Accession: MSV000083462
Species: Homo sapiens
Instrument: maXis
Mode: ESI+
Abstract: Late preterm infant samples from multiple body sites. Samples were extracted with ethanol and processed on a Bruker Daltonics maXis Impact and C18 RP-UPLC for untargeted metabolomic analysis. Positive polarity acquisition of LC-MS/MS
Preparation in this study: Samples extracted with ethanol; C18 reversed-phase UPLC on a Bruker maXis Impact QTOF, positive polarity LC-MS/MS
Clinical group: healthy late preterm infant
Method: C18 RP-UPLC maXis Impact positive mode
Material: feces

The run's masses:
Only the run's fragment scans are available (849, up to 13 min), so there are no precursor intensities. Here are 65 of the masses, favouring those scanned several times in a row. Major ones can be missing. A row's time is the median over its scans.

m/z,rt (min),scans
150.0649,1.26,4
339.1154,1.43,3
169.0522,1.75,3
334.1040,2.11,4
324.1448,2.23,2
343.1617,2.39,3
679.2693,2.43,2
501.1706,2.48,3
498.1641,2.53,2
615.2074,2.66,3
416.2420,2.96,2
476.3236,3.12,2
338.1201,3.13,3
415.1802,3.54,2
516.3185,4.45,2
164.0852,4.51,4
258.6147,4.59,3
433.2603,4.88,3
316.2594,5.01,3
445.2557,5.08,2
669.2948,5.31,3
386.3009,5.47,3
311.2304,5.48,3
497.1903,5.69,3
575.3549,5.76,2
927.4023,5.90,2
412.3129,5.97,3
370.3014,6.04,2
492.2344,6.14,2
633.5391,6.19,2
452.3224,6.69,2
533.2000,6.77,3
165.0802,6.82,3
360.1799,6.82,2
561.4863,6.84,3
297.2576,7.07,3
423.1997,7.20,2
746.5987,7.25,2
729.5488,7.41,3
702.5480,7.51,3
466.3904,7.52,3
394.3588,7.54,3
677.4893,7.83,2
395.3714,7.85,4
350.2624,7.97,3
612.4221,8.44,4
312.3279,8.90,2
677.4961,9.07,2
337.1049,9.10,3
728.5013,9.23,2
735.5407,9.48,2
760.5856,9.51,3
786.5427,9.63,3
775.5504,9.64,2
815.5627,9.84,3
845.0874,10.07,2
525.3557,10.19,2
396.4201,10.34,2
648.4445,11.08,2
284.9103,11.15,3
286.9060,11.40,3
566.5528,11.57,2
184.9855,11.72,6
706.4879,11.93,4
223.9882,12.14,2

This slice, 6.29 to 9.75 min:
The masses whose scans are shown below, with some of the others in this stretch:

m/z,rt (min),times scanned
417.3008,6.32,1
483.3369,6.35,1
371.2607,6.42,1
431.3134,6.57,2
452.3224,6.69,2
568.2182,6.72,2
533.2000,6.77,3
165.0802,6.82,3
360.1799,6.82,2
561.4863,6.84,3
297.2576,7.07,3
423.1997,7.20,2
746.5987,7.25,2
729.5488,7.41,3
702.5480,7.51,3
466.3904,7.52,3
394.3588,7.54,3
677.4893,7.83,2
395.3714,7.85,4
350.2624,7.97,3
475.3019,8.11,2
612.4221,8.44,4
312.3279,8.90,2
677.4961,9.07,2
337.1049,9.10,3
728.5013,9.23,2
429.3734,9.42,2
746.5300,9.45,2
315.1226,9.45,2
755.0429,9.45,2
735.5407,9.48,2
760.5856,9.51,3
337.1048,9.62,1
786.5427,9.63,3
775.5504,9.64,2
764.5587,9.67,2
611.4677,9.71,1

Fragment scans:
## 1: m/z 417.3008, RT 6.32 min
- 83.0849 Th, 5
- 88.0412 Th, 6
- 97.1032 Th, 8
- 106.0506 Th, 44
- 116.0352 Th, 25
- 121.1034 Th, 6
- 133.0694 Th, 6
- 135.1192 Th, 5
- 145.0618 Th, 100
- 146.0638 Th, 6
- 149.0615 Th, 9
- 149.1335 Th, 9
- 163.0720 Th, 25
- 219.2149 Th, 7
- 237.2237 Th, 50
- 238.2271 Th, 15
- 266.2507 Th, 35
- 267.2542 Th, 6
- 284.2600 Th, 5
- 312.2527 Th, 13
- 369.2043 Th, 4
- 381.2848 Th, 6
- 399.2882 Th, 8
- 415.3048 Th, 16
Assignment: Low-mass fragments fit 149.1335 C11H17+, 116.0352 C4H6NO3+, 106.0506 C3H8NO3+.

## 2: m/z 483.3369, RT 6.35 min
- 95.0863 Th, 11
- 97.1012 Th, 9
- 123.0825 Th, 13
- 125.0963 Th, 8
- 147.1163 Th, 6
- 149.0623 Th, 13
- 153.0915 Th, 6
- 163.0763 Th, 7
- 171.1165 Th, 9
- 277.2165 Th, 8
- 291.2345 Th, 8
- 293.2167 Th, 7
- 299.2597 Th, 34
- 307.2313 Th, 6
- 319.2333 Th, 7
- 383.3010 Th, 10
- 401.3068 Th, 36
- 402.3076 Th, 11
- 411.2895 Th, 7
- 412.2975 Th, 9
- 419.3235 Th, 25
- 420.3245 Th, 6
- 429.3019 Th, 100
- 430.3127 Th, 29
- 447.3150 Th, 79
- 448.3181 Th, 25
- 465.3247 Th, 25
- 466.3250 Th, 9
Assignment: Precursor loses H2O to 465.3247, 2 H2O to 447.3150. Low-mass fragments fit 171.1165 C13H15+, 97.1012 C7H13+, 95.0863 C7H11+.

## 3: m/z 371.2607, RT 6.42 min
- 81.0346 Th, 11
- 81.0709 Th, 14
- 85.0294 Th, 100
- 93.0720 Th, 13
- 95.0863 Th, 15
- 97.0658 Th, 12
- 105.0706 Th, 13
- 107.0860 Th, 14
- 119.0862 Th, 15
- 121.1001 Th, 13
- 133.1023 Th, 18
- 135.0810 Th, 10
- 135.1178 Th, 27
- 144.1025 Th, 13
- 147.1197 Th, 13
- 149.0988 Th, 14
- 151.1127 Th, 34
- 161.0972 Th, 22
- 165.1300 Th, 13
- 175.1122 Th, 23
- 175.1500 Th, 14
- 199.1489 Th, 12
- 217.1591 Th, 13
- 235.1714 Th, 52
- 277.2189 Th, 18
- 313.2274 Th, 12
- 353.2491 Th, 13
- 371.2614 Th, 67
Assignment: Precursor loses H2O to 353.2491. [M+H]+ of C24H34O3; best candidate, uncertain: 3-oxochola-4,6-dien-24-oate, CC(CCC(=O)O)C1CCC2C3C=CC4=CC(=O)CCC4(C)C3CCC12C. Estimated probability 0.55. Class: Steroids and steroid derivatives.
Structure candidates for C24H34O3 [M+H]+, most likely first: 0.55 3-oxochola-4,6-dien-24-oate, CC(CCC(=O)O)C1CCC2C3C=CC4=CC(=O)CCC4(C)C3CCC12C; 0.06 CC(CCC(=O)O)C1CCC2C3C=CC4=CCCC(=O)C4(C)C3CCC12C; 0.04 CC(CC(=O)O)C1CCC2C3C=CC4=CC(=O)CC(C)C4(C)C3CCC12C; 0.35 something else

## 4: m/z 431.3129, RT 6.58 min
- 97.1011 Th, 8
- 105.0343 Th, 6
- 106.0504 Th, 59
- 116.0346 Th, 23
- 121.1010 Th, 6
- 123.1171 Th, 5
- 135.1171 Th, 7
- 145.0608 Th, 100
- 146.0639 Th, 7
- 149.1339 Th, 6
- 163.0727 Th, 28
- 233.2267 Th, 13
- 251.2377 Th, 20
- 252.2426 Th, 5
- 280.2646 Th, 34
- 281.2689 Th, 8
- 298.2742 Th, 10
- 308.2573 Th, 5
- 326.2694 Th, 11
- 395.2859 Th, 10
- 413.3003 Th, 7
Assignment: [M+H]+ of C22H42N2O6; a weak lead is N-3-hydroxy-13-methyl-hexadecanoyl glycyl-serine, CC(C)CCCCCCCCCCCC(O)CC(=O)NCC(=O)NC(CO)C(=O)O or something close to it. Estimated probability 0.64. Class: Carboxylic acids and derivatives.

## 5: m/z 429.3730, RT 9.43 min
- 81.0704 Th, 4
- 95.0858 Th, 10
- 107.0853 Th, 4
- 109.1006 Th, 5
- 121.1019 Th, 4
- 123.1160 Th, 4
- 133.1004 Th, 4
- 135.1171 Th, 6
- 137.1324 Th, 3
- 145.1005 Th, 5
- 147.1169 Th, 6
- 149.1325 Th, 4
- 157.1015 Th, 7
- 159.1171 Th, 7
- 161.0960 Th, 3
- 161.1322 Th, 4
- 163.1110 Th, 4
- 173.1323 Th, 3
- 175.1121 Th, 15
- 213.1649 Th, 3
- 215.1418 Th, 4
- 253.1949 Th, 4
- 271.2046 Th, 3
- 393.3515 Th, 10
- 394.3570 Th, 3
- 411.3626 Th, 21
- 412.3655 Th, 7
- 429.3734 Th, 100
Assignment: Precursor loses H2O to 411.3626, 2 H2O to 393.3515. [M+H]+ of C29H48O2; a weak lead is CCC(CCC(C)C1CCC2C3C(=O)C=C4CC(O)CCC4(C)C3CCC12C)C(C)C or something close to it. Estimated probability 0.51.
Structure candidates for C29H48O2 [M+H]+, most likely first: 0.24 CCC(CCC(C)C1CCC2C3C(=O)C=C4CC(O)CCC4(C)C3CCC12C)C(C)C; 0.10 6alpha-hydroxystigmast-4-en-3-one, CCC(CCC(C)C1CCC2C3CC(O)C4=CC(=O)CCC4(C)C3CCC12C)C(C)C; 0.05 CCC(CCC(C)C1CCC2C3C(C=O)=C4CC(O)CCC4(C)C3CCC12C)C(C)C; 0.61 something else

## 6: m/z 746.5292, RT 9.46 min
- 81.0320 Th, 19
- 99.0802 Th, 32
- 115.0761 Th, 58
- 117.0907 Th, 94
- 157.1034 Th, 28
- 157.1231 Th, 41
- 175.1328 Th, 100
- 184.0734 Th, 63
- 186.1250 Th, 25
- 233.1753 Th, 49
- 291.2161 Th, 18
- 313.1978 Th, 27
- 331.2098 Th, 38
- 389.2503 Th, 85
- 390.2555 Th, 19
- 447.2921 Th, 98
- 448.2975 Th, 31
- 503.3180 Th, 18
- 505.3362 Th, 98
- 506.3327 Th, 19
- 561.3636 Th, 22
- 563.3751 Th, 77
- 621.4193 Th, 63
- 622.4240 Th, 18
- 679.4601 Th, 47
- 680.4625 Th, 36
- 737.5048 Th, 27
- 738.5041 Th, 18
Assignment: Low-mass fragments fit 157.1231 C9H17O2+, 115.0761 C6H11O2+.

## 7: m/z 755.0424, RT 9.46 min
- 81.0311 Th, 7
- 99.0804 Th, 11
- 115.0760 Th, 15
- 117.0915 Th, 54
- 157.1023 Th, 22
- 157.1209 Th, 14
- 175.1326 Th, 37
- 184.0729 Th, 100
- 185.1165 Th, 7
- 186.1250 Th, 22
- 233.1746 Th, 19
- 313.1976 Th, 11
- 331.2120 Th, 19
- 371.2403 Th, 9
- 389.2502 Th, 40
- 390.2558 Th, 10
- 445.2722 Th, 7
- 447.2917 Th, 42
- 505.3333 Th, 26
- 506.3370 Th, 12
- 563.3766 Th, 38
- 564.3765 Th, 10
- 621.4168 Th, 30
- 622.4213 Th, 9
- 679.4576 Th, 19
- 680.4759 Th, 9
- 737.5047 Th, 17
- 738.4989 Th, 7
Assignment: Low-mass fragments fit 157.1023 C12H13+, 115.0760 C6H11O2+.

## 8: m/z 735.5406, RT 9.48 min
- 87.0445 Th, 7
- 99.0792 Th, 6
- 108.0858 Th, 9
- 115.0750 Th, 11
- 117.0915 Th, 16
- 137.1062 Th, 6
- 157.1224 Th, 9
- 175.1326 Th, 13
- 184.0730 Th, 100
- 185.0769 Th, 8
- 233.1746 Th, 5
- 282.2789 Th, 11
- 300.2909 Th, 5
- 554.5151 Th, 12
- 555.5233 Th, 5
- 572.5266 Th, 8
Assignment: Tentative composition C42H76N2O6P+. This scan alone may not settle the call. Estimated probability 0.83.

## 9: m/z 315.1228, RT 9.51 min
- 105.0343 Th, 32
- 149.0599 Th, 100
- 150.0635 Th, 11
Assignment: Likely Diethylene glycol dibenzoate, O=C(OCCOCCOC(=O)c1ccccc1)c1ccccc1 or a close isomer (C18H18O5, [M+H]+). Estimated probability 0.89.
Structure candidates for C18H18O5 [M+H]+, most likely first: 0.42 Diethylene glycol dibenzoate, O=C(OCCOCCOC(=O)c1ccccc1)c1ccccc1; 0.58 something else

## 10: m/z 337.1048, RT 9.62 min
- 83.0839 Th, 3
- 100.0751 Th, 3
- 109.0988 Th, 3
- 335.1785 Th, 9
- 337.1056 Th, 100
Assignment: Tentative composition C18H18NaO5+.

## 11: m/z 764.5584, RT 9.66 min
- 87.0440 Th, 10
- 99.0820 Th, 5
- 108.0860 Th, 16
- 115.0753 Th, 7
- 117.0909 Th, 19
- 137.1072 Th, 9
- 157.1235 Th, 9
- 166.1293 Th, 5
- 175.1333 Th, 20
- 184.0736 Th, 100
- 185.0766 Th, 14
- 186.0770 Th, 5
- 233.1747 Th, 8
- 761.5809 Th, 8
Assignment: Lipid: PC O-36:6 (C44H78NO7P, [M+H]+).

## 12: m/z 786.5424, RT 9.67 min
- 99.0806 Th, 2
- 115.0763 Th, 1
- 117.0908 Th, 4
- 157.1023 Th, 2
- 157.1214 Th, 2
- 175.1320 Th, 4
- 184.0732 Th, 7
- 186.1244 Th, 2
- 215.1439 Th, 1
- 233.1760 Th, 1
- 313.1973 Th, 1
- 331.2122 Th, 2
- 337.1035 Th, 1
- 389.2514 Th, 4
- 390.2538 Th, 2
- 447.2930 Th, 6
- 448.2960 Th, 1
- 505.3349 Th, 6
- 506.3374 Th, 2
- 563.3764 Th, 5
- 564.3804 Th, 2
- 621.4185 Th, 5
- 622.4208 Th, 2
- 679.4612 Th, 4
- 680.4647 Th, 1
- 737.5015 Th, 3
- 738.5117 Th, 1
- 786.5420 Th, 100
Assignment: Comes out with scan 11, and together they fit one molecule, C44H78NO7P, as [M+H]+ there and [M+Na]+ here. The ion is then C44H78NNaO7P+.

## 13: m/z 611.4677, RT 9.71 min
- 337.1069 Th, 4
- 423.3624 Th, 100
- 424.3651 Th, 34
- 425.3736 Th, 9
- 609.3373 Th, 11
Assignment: Likely formula C39H62O5 ([M+H]+, ion C39H63O5+). This scan alone may not settle the call. Estimated probability 0.81.

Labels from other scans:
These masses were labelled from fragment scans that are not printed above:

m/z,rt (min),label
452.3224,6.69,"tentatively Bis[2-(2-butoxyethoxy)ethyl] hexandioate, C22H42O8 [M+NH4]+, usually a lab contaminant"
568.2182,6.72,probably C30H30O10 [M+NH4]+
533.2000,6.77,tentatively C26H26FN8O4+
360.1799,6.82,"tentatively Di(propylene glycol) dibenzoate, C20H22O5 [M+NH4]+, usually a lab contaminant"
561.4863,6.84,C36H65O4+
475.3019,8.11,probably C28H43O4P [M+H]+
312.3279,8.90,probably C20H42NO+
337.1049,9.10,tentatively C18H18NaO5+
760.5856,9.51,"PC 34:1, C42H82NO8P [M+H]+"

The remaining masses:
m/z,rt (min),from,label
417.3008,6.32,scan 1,unknown
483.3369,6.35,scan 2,unknown
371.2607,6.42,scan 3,"tentatively 3-oxochola-4,6-dien-24-oate, C24H34O3 [M+H]+"
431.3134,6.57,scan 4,"tentatively N-3-hydroxy-13-methyl-hexadecanoyl glycyl-serine or an isomer, C22H42N2O6 [M+H]+"
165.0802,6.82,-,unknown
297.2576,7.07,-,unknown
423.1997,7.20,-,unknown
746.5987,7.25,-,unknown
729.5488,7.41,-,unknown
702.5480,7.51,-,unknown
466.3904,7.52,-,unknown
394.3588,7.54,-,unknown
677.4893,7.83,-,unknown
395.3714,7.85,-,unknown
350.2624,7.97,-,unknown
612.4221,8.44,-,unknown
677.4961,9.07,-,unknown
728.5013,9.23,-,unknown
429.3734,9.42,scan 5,"tentatively CCC(CCC(C)C1CCC2C3C(=O)C=C4CC(O)CCC4(C)C3CCC12C)C(C)C or an isomer, C29H48O2 [M+H]+"
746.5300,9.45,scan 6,unknown
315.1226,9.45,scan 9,"likely Diethylene glycol dibenzoate or an isomer, C18H18O5 [M+H]+, usually a lab contaminant"
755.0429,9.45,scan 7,unknown
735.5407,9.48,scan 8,tentatively C42H76N2O6P+
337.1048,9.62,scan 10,tentatively C18H18NaO5+
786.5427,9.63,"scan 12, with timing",probably [M+Na]+ of the molecule that gives 764.5587 (PC O-36:6)
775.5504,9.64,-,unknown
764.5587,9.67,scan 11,"PC O-36:6, C44H78NO7P [M+H]+"
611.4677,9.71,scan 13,probably C39H62O5 [M+H]+

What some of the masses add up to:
- At 9.67 min, 2 masses probably come from one molecule, PC O-36:6 (C44H78NO7P): 764.5587 [M+H]+ and 786.5427 [M+Na]+.